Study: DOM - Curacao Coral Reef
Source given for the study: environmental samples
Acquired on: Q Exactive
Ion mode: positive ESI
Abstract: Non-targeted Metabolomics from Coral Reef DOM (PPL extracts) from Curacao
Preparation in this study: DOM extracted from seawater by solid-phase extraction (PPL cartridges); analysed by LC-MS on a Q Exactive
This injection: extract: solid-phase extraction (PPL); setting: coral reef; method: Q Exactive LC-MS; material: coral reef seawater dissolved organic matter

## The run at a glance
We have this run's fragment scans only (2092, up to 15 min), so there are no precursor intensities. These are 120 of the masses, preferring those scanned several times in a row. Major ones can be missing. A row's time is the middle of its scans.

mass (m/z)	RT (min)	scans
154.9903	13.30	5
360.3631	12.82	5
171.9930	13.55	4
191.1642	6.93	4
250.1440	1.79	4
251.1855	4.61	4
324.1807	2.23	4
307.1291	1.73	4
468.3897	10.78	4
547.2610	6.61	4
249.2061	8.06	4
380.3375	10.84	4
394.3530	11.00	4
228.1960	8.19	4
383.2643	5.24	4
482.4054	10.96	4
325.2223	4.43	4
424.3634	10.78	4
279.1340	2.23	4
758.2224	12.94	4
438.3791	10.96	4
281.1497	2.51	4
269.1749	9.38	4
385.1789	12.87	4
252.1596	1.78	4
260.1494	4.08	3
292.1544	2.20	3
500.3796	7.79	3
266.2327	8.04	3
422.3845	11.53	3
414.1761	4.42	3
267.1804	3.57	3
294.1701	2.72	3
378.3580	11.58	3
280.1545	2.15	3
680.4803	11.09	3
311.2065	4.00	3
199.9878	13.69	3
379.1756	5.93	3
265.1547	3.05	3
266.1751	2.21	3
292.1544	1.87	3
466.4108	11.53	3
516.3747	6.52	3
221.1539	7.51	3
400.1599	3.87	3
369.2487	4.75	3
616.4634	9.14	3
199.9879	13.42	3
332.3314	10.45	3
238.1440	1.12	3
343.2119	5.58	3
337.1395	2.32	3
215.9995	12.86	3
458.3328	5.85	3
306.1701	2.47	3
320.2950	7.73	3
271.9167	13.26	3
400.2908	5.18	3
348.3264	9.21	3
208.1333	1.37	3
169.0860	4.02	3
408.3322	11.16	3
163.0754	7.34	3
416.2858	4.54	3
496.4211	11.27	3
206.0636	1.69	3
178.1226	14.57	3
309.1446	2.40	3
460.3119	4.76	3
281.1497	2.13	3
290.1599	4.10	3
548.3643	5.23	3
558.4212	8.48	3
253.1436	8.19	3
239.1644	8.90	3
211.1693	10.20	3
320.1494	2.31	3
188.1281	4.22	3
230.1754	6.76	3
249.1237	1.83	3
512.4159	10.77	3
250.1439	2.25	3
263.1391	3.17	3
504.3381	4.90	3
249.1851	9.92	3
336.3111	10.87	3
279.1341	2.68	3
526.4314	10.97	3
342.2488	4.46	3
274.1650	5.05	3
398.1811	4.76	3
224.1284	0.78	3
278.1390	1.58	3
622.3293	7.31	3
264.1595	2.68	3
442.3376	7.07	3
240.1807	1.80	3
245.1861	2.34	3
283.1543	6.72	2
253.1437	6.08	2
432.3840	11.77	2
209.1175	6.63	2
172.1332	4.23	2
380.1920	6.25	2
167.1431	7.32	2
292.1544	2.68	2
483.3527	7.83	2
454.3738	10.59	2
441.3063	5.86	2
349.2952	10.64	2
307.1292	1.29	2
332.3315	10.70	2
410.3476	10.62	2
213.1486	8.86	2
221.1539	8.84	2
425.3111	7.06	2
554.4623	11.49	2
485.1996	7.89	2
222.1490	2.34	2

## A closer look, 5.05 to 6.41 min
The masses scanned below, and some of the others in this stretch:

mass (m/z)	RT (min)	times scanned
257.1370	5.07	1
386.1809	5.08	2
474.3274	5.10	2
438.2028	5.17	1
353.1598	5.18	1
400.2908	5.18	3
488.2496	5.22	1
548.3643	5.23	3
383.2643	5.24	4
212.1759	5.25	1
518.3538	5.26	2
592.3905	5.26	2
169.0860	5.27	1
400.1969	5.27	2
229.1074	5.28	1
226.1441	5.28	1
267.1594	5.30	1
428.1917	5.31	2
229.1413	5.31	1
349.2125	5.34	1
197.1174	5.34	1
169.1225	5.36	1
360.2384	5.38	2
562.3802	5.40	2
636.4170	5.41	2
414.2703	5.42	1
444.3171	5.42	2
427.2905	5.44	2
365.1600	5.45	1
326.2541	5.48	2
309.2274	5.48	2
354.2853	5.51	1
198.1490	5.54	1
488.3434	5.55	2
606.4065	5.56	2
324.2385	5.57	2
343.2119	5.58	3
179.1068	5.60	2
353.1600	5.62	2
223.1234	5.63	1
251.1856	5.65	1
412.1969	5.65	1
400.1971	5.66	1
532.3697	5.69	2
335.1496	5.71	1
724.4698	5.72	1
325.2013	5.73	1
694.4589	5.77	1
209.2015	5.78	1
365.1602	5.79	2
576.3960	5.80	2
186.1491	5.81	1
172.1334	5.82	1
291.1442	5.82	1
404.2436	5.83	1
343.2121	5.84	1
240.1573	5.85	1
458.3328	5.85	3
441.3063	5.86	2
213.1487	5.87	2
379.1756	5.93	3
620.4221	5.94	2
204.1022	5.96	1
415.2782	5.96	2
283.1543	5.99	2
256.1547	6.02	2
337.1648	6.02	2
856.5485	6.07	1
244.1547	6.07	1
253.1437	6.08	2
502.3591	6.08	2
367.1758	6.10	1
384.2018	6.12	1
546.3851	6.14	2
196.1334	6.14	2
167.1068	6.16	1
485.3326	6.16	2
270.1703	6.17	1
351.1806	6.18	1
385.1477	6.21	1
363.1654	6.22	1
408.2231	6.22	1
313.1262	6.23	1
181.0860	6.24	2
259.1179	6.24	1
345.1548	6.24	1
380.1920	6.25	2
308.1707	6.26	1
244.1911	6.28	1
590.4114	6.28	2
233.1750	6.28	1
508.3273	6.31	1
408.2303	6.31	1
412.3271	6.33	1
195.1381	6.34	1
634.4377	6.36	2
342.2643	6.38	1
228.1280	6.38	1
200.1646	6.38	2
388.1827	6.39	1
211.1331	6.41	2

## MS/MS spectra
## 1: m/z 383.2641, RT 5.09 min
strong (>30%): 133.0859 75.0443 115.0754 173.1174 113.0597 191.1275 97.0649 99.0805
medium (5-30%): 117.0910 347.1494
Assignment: Tentatively CC(O)COC(C)COCC(COCC(C)OC(C)CO)OCC(C)O or a related isomer (C18H38O8, [M+H]+).
Assigned peaks:
- 75.0443: C3H7O2+
- 97.0649: C6H9O+
- 99.0805: C6H11O+
- 113.0597: C6H9O2+
- 115.0754: C6H11O2+
- 117.0910: C6H13O2+
- 133.0859: C6H13O3+
- 173.1174: C9H17O3+
- 191.1275: C9H19O4+

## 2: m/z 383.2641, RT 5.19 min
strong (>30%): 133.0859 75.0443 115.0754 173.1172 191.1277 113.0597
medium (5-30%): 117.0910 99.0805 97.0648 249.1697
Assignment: Ion C18H39O8+, likely [M+H]+ of C18H38O8; structure open. Likely class: Organooxygen compounds.
Assigned peaks:
- 75.0443: C3H7O2+
- 97.0648: C6H9O+
- 99.0805: C6H11O+
- 113.0597: C6H9O2+
- 115.0754: C6H11O2+
- 117.0910: C6H13O2+
- 133.0859: C6H13O3+
- 173.1172: C9H17O3+
- 191.1277: C9H19O4+
- 249.1697: C12H25O5+

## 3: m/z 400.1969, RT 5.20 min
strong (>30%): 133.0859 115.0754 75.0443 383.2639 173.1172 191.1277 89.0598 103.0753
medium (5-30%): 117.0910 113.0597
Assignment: Ion C19H30NO8+, likely [M+NH4]+ of C19H26O8; structure open.
Assigned peaks:
- 75.0443: C3H7O2+
- 89.0598: C4H9O2+
- 103.0753: C5H11O2+
- 113.0597: C6H9O2+
- 115.0754: C6H11O2+
- 117.0910: C6H13O2+
- 133.0859: C6H13O3+
- 173.1172: C9H17O3+
- 191.1277: C9H19O4+

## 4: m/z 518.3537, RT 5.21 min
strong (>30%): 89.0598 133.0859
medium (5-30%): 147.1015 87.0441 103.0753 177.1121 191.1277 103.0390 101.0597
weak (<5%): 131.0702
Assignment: Ion C23H52NO11+, likely [M+NH4]+ of C23H48O11; structure open. Likely class: Organooxygen compounds.
Assigned peaks:
- 87.0441: C4H7O2+
- 89.0598: C4H9O2+
- 101.0597: C5H9O2+
- 103.0390: C4H7O3+
- 103.0753: C5H11O2+
- 131.0702: C6H11O3+
- 133.0859: C6H13O3+
- 147.1015: C7H15O3+
- 177.1121: C8H17O4+
- 191.1277: C9H19O4+

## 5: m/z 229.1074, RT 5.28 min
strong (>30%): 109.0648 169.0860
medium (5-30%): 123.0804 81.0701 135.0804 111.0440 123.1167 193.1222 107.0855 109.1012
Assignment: Ion C11H17O5+, likely [M+H]+ of C11H16O5; structure open.
Assigned peaks:
- 81.0701: C6H9+
- 107.0855: C8H11+
- 109.0648: C7H9O+
- 109.1012: C8H13+
- 111.0440: C6H7O2+
- 123.0804: C8H11O+
- 123.1167: C9H15+
- 135.0804: C9H11O+
- 169.0860: C9H13O3+

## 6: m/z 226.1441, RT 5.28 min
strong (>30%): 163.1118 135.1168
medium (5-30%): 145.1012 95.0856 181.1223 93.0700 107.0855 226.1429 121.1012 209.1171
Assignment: Ion formula C12H20NO3+; adduct and structure open.
Assigned peaks:
- 93.0700: C7H9+
- 95.0856: C7H11+
- 107.0855: C8H11+
- 121.1012: C9H13+
- 135.1168: C10H15+
- 145.1012: C11H13+
- 163.1118: C11H15O+
- 181.1223: C11H17O2+
- 209.1171: C12H17O3+
- 226.1429: C12H20NO3+ (precursor)

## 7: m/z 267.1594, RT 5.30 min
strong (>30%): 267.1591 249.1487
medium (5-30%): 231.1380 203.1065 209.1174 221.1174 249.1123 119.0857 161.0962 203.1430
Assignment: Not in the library, but it fragments like parthenolide (C=C1C(=O)OC2C1CCC(C)=CCCC1(C)OC21) offset by +18.0106 = +H2O. 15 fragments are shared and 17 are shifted. That gives C15H23O4+. The scaffold is a hypothesis.
Assigned peaks:
- 119.0857: C9H11+
- 161.0962: C11H13O+
- 203.1065: C13H15O2+
- 203.1430: C14H19O+
- 209.1174: C12H17O3+
- 221.1174: C13H17O3+
- 231.1380: C15H19O2+
- 249.1487: C15H21O3+
- 267.1591: C15H23O4+ (precursor)

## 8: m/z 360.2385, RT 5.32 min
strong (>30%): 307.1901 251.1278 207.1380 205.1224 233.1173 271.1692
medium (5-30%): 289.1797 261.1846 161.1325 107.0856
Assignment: Ion C18H34NO6+, likely [M+NH4]+ of C18H30O6; structure open.
Assigned peaks:
- 107.0856: C8H11+
- 161.1325: C12H17+
- 261.1846: C17H25O2+
- 271.1692: C18H23O2+
- 289.1797: C18H25O3+
- 307.1901: C18H27O4+

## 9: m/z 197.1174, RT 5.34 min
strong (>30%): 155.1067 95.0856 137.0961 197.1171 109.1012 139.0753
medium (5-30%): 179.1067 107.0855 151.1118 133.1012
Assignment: Ion C11H17O3+, likely [M+H]+ of C11H16O3; structure open.
Assigned peaks:
- 95.0856: C7H11+
- 107.0855: C8H11+
- 109.1012: C8H13+
- 133.1012: C10H13+
- 137.0961: C9H13O+
- 139.0753: C8H11O2+
- 151.1118: C10H15O+
- 155.1067: C9H15O2+
- 179.1067: C11H15O2+
- 197.1171: C11H17O3+ (precursor)

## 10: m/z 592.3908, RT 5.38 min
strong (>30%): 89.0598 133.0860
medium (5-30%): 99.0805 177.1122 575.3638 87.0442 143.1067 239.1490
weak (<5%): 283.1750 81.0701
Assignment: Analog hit: dodecaethylene glycol | OCCOCCOCCOCCOCCOCCOCCOCCOCCOCCOCCOCCO | [M+NH4]+ | delta +28.0313 | +C2H4. (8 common, 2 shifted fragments) So [M+NH4]+ of C26H54O13. The formula is firmer than the structure.
Assigned peaks:
- 87.0442: C4H7O2+
- 89.0598: C4H9O2+
- 133.0860: C6H13O3+
- 177.1122: C8H17O4+
- 575.3638: C26H55O13+

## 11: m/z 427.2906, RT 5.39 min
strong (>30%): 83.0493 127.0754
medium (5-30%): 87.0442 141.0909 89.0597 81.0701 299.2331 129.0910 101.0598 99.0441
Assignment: Tentatively CC(O)COCC(COCC(C)O)(COCC(C)O)COCC(C)OCC(C)O or a related isomer (C20H42O9, [M+H]+).
Assigned peaks:
- 81.0701: C6H9+
- 83.0493: C5H7O+
- 87.0442: C4H7O2+
- 89.0597: C4H9O2+
- 99.0441: C5H7O2+
- 101.0598: C5H9O2+
- 127.0754: C7H11O2+
- 129.0910: C7H13O2+
- 141.0909: C8H13O2+
Ranked candidates for C20H42O9 [M+H]+:
- CC(O)COCC(COCC(C)O)(COCC(C)O)COCC(C)OCC(C)O: 0.44
- CC(O)COCC(CO)(COCC(C)OCC(C)O)COCC(C)OCC(C)O: 0.18
- something else: 0.38

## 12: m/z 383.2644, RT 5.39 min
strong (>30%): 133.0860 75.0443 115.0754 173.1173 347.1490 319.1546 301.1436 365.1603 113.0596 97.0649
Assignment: Ion C18H39O8+, likely [M+H]+ of C18H38O8; structure open.
Assigned peaks:
- 75.0443: C3H7O2+
- 97.0649: C6H9O+
- 113.0596: C6H9O2+
- 115.0754: C6H11O2+
- 133.0860: C6H13O3+
- 173.1173: C9H17O3+

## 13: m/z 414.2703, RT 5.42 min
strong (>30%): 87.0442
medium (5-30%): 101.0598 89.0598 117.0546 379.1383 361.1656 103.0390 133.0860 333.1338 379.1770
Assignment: Ion C18H40NO9+, likely [M+NH4]+ of C18H36O9; structure open.
Assigned peaks:
- 87.0442: C4H7O2+
- 89.0598: C4H9O2+
- 101.0598: C5H9O2+
- 103.0390: C4H7O3+
- 117.0546: C5H9O3+
- 133.0860: C6H13O3+
Ranked candidates for C18H36O9 [M+NH4]+:
- CCOCCOCCOCCOCCOCCOCCOCCC(=O)OC: 0.10
- CCOC(=O)CCOCCOCCOCCOCCOCCOCCOC: 0.05
- CC(C)(C)OC(=O)COCCOCCOCCOCCOCCOCCO: 0.03
- something else: 0.82

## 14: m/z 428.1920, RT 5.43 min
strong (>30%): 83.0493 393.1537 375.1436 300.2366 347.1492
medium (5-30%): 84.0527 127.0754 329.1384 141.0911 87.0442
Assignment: Ion C20H30NO9+, likely [M+NH4]+ of C20H26O9; structure open.
Assigned peaks:
- 83.0493: C5H7O+
- 87.0442: C4H7O2+
- 127.0754: C7H11O2+
- 141.0911: C8H13O2+
- 329.1384: C19H21O5+
- 347.1492: C19H23O6+
- 375.1436: C20H23O7+
- 393.1537: C20H25O8+

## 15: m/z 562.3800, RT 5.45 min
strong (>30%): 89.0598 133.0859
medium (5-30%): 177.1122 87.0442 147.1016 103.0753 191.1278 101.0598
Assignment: Ion C25H56NO12+, likely [M+NH4]+ of C25H52O12; structure open. Likely class: Organooxygen compounds.
Assigned peaks:
- 87.0442: C4H7O2+
- 89.0598: C4H9O2+
- 101.0598: C5H9O2+
- 103.0753: C5H11O2+
- 133.0859: C6H13O3+
- 147.1016: C7H15O3+
- 177.1122: C8H17O4+
- 191.1278: C9H19O4+
Ranked candidates for C25H52O12 [M+NH4]+:
- CC(C)OCCOCCOCCOCCOCCOCCOCCOCCOCCOCCOCCO: 0.06
- CCOCCOCCOCCOCCOCCOCCOCCOCCOCCOCCOCCOC: 0.05
- CC(COCCOCCOCCOCCOCCO)OCC(C)OCC(C)OCCOCCOCCO (in silico): 0.04
- something else: 0.85

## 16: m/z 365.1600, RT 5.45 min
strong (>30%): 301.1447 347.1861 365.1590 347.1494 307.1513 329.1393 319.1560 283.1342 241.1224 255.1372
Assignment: Ion C19H25O7+, likely [M+H]+ of C19H24O7; structure open.
Assigned peaks:
- 241.1224: C16H17O2+
- 255.1372: C17H19O2+
- 347.1494: C19H23O6+
- 365.1590: C19H25O7+ (precursor)

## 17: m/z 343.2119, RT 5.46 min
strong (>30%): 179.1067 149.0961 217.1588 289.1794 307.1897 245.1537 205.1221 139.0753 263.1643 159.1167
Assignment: Ion formula C18H31O6+; adduct and structure open.
Assigned peaks:
- 139.0753: C8H11O2+
- 149.0961: C10H13O+
- 159.1167: C12H15+
- 179.1067: C11H15O2+
- 217.1588: C15H21O+
- 245.1537: C16H21O2+
- 263.1643: C16H23O3+
- 289.1794: C18H25O3+
- 307.1897: C18H27O4+

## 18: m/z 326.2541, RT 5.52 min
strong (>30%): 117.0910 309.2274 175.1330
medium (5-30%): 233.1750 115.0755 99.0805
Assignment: Tentatively PPG (5), CC(O)COC(C)COC(C)COC(C)COC(C)CO or a related isomer (C15H32O6, [M+NH4]+). Likely class: Organooxygen compounds.
Assigned peaks:
- 99.0805: C6H11O+
- 115.0755: C6H11O2+
- 117.0910: C6H13O2+
- 175.1330: C9H19O3+
- 233.1750: C12H25O4+
- 309.2274: C15H33O6+
Ranked candidates for C15H32O6 [M+NH4]+:
- PPG (5), CC(O)COC(C)COC(C)COC(C)COC(C)CO: 0.33
- OCCCOCCCOCCCOCCCOCCCO: 0.22
- CC(O)COCC(C)OCC(C)OCC(C)OCC(C)O (in silico): 0.06
- CC(O)COC(C)COCC(C)OCC(C)OCC(C)O: 0.04
- CC(O)COCC(C)OC(C)COCC(C)OC(C)CO: 0.03
- something else: 0.32

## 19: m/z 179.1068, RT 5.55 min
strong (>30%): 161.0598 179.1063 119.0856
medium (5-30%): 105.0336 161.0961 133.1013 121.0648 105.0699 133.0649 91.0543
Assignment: Ion formula C11H15O2+; adduct and structure open.
Assigned peaks:
- 91.0543: C7H7+
- 105.0336: C7H5O+
- 105.0699: C8H9+
- 119.0856: C9H11+
- 121.0648: C8H9O+
- 133.0649: C9H9O+
- 133.1013: C10H13+
- 161.0961: C11H13O+
- 179.1063: C11H15O2+ (precursor)

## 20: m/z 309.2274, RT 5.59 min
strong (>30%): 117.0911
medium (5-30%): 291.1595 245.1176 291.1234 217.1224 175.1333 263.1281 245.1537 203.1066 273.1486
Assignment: Comes out with scan 18, and the two masses fit one molecule, C15H32O6, as [M+NH4]+ there and [M+H]+ here. The ion is then C15H33O6+.

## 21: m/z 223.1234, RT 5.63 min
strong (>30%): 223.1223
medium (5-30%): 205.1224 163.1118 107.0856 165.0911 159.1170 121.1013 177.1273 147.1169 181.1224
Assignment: By mass alone: 159.1170 C12H15+, 147.1169 C11H15+, 121.1013 C9H13+, 107.0856 C8H11+.

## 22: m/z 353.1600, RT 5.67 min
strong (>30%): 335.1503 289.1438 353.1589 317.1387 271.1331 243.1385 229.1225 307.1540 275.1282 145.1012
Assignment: Ion C18H25O7+, likely [M+H]+ of C18H24O7; structure open.
Assigned peaks:
- 145.1012: C11H13+
- 229.1225: C15H17O2+
- 243.1385: C16H19O2+
- 271.1331: C17H19O3+
- 275.1282: C16H19O4+
- 289.1438: C17H21O4+
- 307.1540: C17H23O5+
- 317.1387: C18H21O5+
- 353.1589: C18H25O7+ (precursor)

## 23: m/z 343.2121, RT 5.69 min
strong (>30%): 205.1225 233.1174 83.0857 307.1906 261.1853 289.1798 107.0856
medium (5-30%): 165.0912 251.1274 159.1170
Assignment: Tentative composition C18H31O6+.
Assigned peaks:
- 83.0857: C6H11+
- 107.0856: C8H11+
- 159.1170: C12H15+
- 165.0912: C10H13O2+
- 261.1853: C17H25O2+
- 289.1798: C18H25O3+
- 307.1906: C18H27O4+

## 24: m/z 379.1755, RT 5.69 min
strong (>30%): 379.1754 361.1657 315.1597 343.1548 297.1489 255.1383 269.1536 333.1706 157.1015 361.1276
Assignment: Ion C20H27O7+, likely [M+H]+ of C20H26O7; structure open.
Assigned peaks:
- 157.1015: C12H13+
- 255.1383: C17H19O2+
- 269.1536: C18H21O2+
- 297.1489: C19H21O3+
- 315.1597: C19H23O4+
- 333.1706: C19H25O5+
- 343.1548: C20H23O5+
- 379.1754: C20H27O7+ (precursor)

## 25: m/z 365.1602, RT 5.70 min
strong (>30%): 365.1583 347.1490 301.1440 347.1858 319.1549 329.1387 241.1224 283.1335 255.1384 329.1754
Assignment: Ion C19H25O7+, likely [M+H]+ of C19H24O7; structure open.
Assigned peaks:
- 241.1224: C16H17O2+
- 255.1384: C17H19O2+
- 283.1335: C18H19O3+
- 301.1440: C18H21O4+
- 319.1549: C18H23O5+
- 329.1387: C19H21O5+
- 347.1490: C19H23O6+
- 365.1583: C19H25O7+ (precursor)

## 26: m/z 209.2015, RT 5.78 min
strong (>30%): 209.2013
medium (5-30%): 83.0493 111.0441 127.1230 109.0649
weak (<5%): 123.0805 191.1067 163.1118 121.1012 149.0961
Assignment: Tentative composition C13H25N2+. The call may need more than this one scan.

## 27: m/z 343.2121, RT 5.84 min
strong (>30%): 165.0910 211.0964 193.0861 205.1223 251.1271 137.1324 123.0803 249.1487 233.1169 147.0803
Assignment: Ion C18H31O6+, likely [M+H]+ of C18H30O6; structure open.
Assigned peaks:
- 123.0803: C8H11O+
- 137.1324: C10H17+
- 147.0803: C10H11O+
- 165.0910: C10H13O2+
- 211.0964: C11H15O4+
- 249.1487: C15H21O3+

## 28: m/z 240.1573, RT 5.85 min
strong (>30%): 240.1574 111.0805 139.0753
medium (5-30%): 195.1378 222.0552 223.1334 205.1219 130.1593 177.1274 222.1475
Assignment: Losses from the precursor: H2O to 222.1475. By mass alone: 130.1593 C8H20N+.

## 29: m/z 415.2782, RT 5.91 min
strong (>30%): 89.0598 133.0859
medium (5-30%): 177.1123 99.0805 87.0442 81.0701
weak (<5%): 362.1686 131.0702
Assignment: By mass alone: 133.0859 C6H13O3+, 99.0805 C6H11O+, 89.0598 C4H9O2+, 87.0442 C4H7O2+, 81.0701 C6H9+. Commonly read as 133.0859 (polyethylene glycol unit), 89.0598 (polyethylene glycol unit), though other structures fit.

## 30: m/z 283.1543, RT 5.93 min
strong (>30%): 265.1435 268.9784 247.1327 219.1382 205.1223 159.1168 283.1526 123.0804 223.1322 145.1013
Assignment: Likely artemisinin, CC1CCC2C(C)C(=O)OC3OC4(C)CCC1C32OO4 or a close isomer (C15H22O5, [M+H]+).
Assigned peaks:
- 123.0804: C8H11O+
- 145.1013: C11H13+
- 159.1168: C12H15+
- 205.1223: C13H17O2+
- 219.1382: C14H19O2+
- 223.1322: C13H19O3+
- 247.1327: C15H19O3+
- 265.1435: C15H21O4+
- 283.1526: C15H23O5+ (precursor)
Ranked candidates for C15H22O5 [M+H]+:
- artemisinin, CC1CCC2C(C)C(=O)OC3OC4(C)CCC1C32OO4: 0.45
- CC1CCC2CC(=O)OC3(C)OC4(C)CCC1C23OO4: 0.13
- CC1C(=O)OC2OC3(C)CCC4(C)CCCC1C24OO3: 0.07
- CCC12CCC3C(C)CCC4CC(=O)OC(O1)C43OO2: 0.07
- CC1COC2OC3(C)CCC4C(C)C(=O)CC1C24OO3: 0.06
- something else: 0.22

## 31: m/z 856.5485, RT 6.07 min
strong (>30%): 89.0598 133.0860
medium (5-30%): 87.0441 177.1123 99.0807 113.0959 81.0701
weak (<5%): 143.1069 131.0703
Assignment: Tentative composition C38H82NO19+. Likely class: Organooxygen compounds.
Assigned peaks:
- 81.0701: C6H9+
- 87.0441: C4H7O2+
- 89.0598: C4H9O2+
- 99.0807: C6H11O+
- 113.0959: C7H13O+
- 131.0703: C6H11O3+
- 133.0860: C6H13O3+
- 143.1069: C8H15O2+
- 177.1123: C8H17O4+
Ranked candidates for C38H78O19 [M+NH4]+:
- CCC(CO)(COCCOCCOCCOCCOCCOCCOCCOCCO)COCCOCCOCCOCCOCCOCCOCCOCCO (in silico): 0.08
- OCCOCCOCCOCCOCCOCCOCCOCCOCCCCOCCOCCOCCOCCOCCOCCOCCOCCOCCO: 0.04
- something else: 0.88

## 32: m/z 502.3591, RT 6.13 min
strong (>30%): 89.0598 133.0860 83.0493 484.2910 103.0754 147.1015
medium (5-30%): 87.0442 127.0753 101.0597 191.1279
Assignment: Tentative composition C23H52NO10+.
Assigned peaks:
- 83.0493: C5H7O+
- 87.0442: C4H7O2+
- 89.0598: C4H9O2+
- 101.0597: C5H9O2+
- 103.0754: C5H11O2+
- 127.0753: C7H11O2+
- 133.0860: C6H13O3+
- 147.1015: C7H15O3+
- 191.1279: C9H19O4+

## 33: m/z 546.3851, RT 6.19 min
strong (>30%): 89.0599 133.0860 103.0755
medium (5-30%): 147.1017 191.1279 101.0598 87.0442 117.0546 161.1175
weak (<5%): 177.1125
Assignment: Tentative composition C25H56NO11+.
Assigned peaks:
- 87.0442: C4H7O2+
- 89.0599: C4H9O2+
- 101.0598: C5H9O2+
- 103.0755: C5H11O2+
- 117.0546: C5H9O3+
- 133.0860: C6H13O3+
- 147.1017: C7H15O3+
- 161.1175: C8H17O3+
- 177.1125: C8H17O4+
- 191.1279: C9H19O4+
Ranked candidates for C25H52O11 [M+NH4]+:
- CCCCOCCOCCOCCOCCOCCOCCOCCOCCOCCOCCOC: 0.24
- something else: 0.76

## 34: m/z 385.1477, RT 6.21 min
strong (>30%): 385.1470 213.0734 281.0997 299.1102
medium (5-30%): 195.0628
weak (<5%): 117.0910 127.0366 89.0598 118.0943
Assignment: Likely CC(O)CC(=O)OC(C)CC(=O)OC(C)CC(=O)OC(C)CC(=O)O (C16H26O9, [M+Na]+). Likely class: Carboxylic acids and derivatives.
Assigned peaks:
- 89.0598: C4H9O2+
- 117.0910: C6H13O2+
- 127.0366: C4H8NaO3+
- 195.0628: C8H12NaO4+
- 213.0734: C8H14NaO5+
- 281.0997: C12H18NaO6+
- 299.1102: C12H20NaO7+
- 385.1470: C16H26NaO9+ (precursor)
Ranked candidates for C16H26O9 [M+Na]+:
- CC(O)CC(=O)OC(C)CC(=O)OC(C)CC(=O)OC(C)CC(=O)O: 0.78
- something else: 0.22

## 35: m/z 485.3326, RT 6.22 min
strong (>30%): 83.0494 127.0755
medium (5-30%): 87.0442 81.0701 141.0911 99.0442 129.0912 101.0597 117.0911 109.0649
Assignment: Ion C23H49O10+, likely [M+H]+ of C23H48O10; structure open. Likely class: Organooxygen compounds.
Assigned peaks:
- 81.0701: C6H9+
- 83.0494: C5H7O+
- 87.0442: C4H7O2+
- 99.0442: C5H7O2+
- 101.0597: C5H9O2+
- 109.0649: C7H9O+
- 117.0911: C6H13O2+
- 127.0755: C7H11O2+
- 129.0912: C7H13O2+
- 141.0911: C8H13O2+

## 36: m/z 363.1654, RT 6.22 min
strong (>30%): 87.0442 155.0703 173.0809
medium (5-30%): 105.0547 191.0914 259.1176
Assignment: Comes out with scan 34, and the two masses fit one molecule, C16H26O9, as [M+Na]+ there and [M+H]+ here. So this ion is probably C16H27O9+.
Assigned peaks:
- 87.0442: C4H7O2+
- 105.0547: C4H9O3+
- 155.0703: C8H11O3+
- 173.0809: C8H13O4+
- 191.0914: C8H15O5+
- 259.1176: C12H19O6+

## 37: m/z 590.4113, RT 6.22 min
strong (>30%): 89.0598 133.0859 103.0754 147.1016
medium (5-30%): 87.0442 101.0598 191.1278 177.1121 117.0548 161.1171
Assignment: Ion C27H60NO12+, likely [M+NH4]+ of C27H56O12; structure open. Likely class: Organooxygen compounds.
Assigned peaks:
- 87.0442: C4H7O2+
- 89.0598: C4H9O2+
- 101.0598: C5H9O2+
- 103.0754: C5H11O2+
- 117.0548: C5H9O3+
- 133.0859: C6H13O3+
- 147.1016: C7H15O3+
- 161.1171: C8H17O3+
- 177.1121: C8H17O4+
- 191.1278: C9H19O4+

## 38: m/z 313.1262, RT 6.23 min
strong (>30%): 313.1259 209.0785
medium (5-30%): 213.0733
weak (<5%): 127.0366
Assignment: Ion C13H22NaO7+, likely [M+Na]+ of C13H22O7; structure open.
Assigned peaks:
- 127.0366: C4H8NaO3+
- 209.0785: C9H14NaO4+
- 213.0733: C8H14NaO5+
- 313.1259: C13H22NaO7+ (precursor)
Ranked candidates for C13H22O7 [M+Na]+:
- COC(=O)CC(C)OC(=O)CC(C)OC(=O)CC(C)O: 0.10
- something else: 0.90

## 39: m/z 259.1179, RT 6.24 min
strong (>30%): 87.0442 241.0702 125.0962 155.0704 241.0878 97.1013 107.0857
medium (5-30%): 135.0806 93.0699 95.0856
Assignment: Ion formula C12H19O6+; adduct and structure open.
Assigned peaks:
- 87.0442: C4H7O2+
- 93.0699: C7H9+
- 95.0856: C7H11+
- 97.1013: C7H13+
- 107.0857: C8H11+
- 125.0962: C8H13O+
- 135.0806: C9H11O+
- 155.0704: C8H11O3+

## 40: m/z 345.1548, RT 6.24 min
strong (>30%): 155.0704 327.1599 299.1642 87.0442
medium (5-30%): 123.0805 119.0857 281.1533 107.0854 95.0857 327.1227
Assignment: Tentative composition C16H25O8+.
Assigned peaks:
- 87.0442: C4H7O2+
- 95.0857: C7H11+
- 107.0854: C8H11+
- 119.0857: C9H11+
- 123.0805: C8H11O+
- 155.0704: C8H11O3+

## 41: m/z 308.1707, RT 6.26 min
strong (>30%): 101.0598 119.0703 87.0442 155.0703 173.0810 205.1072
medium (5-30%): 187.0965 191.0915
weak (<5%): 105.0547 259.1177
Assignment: Elutes with scan 38, and together they fit one molecule, C13H22O7, as [M+Na]+ there and [M+NH4]+ here. [M+NH4]+ of C13H22O7; best candidate, uncertain: COC(=O)CC(C)OC(=O)CC(C)OC(=O)CC(C)O. Likely class: Carboxylic acids and derivatives.
Assigned peaks:
- 87.0442: C4H7O2+
- 101.0598: C5H9O2+
- 105.0547: C4H9O3+
- 119.0703: C5H11O3+
- 155.0703: C8H11O3+
- 173.0810: C8H13O4+
- 187.0965: C9H15O4+
- 191.0915: C8H15O5+
- 205.1072: C9H17O5+
- 259.1177: C12H19O6+
Ranked candidates for C13H22O7 [M+NH4]+:
- COC(=O)CC(C)OC(=O)CC(C)OC(=O)CC(C)O: 0.51
- something else: 0.49

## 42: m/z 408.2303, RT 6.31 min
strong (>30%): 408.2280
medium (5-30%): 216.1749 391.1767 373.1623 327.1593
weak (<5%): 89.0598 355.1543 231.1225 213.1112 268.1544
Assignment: By mass alone: 89.0598 C4H9O2+. Commonly read as 89.0598 (polyethylene glycol unit), though other structures fit.

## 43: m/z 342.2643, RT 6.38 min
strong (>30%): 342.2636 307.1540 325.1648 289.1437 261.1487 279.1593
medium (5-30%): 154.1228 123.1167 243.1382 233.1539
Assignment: Tentative composition C19H36NO4+. Some main peaks are unassigned, so the spectrum may be mixed.

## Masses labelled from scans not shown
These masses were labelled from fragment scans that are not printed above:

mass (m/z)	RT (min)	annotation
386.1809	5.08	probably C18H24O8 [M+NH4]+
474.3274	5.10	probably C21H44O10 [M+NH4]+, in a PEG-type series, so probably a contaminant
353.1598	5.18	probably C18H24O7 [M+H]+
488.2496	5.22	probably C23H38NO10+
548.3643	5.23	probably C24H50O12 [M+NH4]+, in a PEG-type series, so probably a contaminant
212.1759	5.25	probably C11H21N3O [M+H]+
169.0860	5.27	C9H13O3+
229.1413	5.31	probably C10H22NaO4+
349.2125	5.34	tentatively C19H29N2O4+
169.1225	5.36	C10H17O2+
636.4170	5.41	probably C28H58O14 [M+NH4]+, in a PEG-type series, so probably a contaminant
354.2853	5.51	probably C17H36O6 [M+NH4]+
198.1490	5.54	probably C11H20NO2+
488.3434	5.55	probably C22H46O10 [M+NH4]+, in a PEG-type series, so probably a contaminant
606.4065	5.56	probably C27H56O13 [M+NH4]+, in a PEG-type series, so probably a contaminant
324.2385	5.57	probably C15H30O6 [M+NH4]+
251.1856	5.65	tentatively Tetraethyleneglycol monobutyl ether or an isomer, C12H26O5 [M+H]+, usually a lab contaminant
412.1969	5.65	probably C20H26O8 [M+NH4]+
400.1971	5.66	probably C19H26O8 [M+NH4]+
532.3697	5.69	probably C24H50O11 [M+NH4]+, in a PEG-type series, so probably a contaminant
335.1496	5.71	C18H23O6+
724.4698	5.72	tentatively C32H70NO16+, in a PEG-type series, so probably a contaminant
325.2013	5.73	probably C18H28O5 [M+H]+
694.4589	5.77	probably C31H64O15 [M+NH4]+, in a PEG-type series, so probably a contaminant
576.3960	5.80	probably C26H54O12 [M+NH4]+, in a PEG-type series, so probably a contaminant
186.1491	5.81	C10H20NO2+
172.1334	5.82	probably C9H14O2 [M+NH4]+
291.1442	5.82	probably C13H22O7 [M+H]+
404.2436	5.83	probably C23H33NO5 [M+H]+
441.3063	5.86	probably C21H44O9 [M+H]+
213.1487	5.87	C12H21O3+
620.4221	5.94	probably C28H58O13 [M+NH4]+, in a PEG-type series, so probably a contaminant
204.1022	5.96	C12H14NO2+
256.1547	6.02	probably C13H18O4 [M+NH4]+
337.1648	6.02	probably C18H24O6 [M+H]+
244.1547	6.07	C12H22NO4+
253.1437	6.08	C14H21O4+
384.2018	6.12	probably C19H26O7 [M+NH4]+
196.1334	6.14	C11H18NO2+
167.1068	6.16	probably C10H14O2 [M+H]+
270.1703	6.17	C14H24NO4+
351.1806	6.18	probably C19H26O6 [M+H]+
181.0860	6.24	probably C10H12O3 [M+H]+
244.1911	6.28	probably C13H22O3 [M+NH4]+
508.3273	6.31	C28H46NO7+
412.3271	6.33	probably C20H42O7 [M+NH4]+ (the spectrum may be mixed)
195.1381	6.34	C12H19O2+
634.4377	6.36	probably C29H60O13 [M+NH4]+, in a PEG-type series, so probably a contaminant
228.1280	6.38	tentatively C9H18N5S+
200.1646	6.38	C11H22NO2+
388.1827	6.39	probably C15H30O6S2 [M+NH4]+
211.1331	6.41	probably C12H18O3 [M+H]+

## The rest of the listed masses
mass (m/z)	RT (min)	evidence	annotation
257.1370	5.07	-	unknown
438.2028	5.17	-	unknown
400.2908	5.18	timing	probably [M+NH4]+ of the molecule that gives 383.2643 (tentatively CC(O)COC(C)COCC(COCC(C)OC(C)CO)OCC(C)O or an isomer), usually a lab contaminant
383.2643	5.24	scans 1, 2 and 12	tentatively CC(O)COC(C)COCC(COCC(C)OC(C)CO)OCC(C)O or an isomer, C18H38O8 [M+H]+, usually a lab contaminant
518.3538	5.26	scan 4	probably C23H48O11 [M+NH4]+, in a PEG-type series, so probably a contaminant
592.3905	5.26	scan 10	probably C26H54O13 [M+NH4]+, in a PEG-type series, so probably a contaminant
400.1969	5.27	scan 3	probably C19H26O8 [M+NH4]+
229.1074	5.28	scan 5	probably C11H16O5 [M+H]+
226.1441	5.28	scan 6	C12H20NO3+
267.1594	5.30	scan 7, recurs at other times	C15H23O4+ (perhaps background, or a peak's tail)
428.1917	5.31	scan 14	probably C20H26O9 [M+NH4]+
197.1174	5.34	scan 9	probably C11H16O3 [M+H]+
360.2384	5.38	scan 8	probably C18H30O6 [M+NH4]+
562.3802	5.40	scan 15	probably C25H52O12 [M+NH4]+, in a PEG-type series, so probably a contaminant
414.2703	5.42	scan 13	probably C18H36O9 [M+NH4]+
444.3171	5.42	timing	probably [M+NH4]+ of the molecule that gives 427.2905 (tentatively CC(O)COCC(COCC(C)O)(COCC(C)O)COCC(C)OCC(C)O or an isomer), usually a lab contaminant
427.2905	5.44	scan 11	tentatively CC(O)COCC(COCC(C)O)(COCC(C)O)COCC(C)OCC(C)O or an isomer, C20H42O9 [M+H]+, usually a lab contaminant
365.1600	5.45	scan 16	probably C19H24O7 [M+H]+
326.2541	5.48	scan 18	tentatively PPG (5) or an isomer, C15H32O6 [M+NH4]+, usually a lab contaminant
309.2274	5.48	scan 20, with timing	probably [M+H]+ of the molecule that gives 326.2541 (tentatively PPG (5) or an isomer), usually a lab contaminant
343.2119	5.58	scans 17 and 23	C18H31O6+
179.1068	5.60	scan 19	C11H15O2+
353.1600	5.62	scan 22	probably C18H24O7 [M+H]+
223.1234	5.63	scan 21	unknown
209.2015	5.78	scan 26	tentatively C13H25N2+
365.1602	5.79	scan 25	probably C19H24O7 [M+H]+
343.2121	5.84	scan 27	probably C18H30O6 [M+H]+
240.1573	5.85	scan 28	unknown
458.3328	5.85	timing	probably [M+NH4]+ of the molecule that gives 441.3063 (C21H44O9)
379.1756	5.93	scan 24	probably C20H26O7 [M+H]+
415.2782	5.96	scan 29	unknown
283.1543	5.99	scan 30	likely artemisinin or an isomer, C15H22O5 [M+H]+
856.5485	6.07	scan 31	tentatively C38H82NO19+, in a PEG-type series, so probably a contaminant
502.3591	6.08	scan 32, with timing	probably [M+NH4]+ of the molecule that gives 485.3326 (C23H48O10)
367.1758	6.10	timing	probably [M+H]+ of the molecule that gives 384.2018 (C19H26O7)
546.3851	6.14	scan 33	tentatively C25H56NO11+, in a PEG-type series, so probably a contaminant
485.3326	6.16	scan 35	probably C23H48O10 [M+H]+
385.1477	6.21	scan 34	likely CC(O)CC(=O)OC(C)CC(=O)OC(C)CC(=O)OC(C)CC(=O)O, C16H26O9 [M+Na]+
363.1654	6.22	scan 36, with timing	probably [M+H]+ of the molecule that gives 385.1477 (C16H26O9)
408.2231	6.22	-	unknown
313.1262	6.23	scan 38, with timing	probably [M+Na]+ of the molecule that gives 308.1707 (tentatively COC(=O)CC(C)OC(=O)CC(C)OC(=O)CC(C)O)
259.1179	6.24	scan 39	C12H19O6+
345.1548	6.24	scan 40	tentatively C16H25O8+
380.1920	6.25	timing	probably [M+NH4]+ of the molecule that gives 385.1477 (C16H26O9)
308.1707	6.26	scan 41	tentatively COC(=O)CC(C)OC(=O)CC(C)OC(=O)CC(C)O, C13H22O7 [M+NH4]+
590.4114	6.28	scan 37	probably C27H56O12 [M+NH4]+, in a PEG-type series, so probably a contaminant
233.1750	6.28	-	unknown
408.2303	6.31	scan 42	unknown
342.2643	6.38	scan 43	tentatively C19H36NO4+ (the spectrum may be mixed)

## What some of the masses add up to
- At 5.24 min, 2 masses probably come from one molecule, tentatively CC(O)COC(C)COCC(COCC(C)OC(C)CO)OCC(C)O or an isomer (C18H38O8), usually a lab contaminant: 383.2643 [M+H]+ and 400.2908 [M+NH4]+.
- At 5.44 min, 2 masses probably come from one molecule, tentatively CC(O)COCC(COCC(C)O)(COCC(C)O)COCC(C)OCC(C)O or an isomer (C20H42O9), usually a lab contaminant: 427.2905 [M+H]+ and 444.3171 [M+NH4]+.
- At 5.48 min, 2 masses probably come from one molecule, tentatively PPG (5) or an isomer (C15H32O6), usually a lab contaminant: 326.2541 [M+NH4]+ and 309.2274 [M+H]+.
- At 5.86 min, 2 masses probably come from one molecule, C21H44O9: 441.3063 [M+H]+ and 458.3328 [M+NH4]+.
- At 6.12 min, 2 masses probably come from one molecule, C19H26O7: 384.2018 [M+NH4]+ and 367.1758 [M+H]+.
- At 6.16 min, 2 masses probably come from one molecule, C23H48O10: 485.3326 [M+H]+ and 502.3591 [M+NH4]+.
- At 6.21 min, 3 masses probably come from one molecule, likely CC(O)CC(=O)OC(C)CC(=O)OC(C)CC(=O)OC(C)CC(=O)O (C16H26O9): 385.1477 [M+Na]+, 363.1654 [M+H]+ and 380.1920 [M+NH4]+.
- At 6.26 min, 2 masses probably come from one molecule, tentatively COC(=O)CC(C)OC(=O)CC(C)OC(=O)CC(C)O (C13H22O7): 308.1707 [M+NH4]+ and 313.1262 [M+Na]+.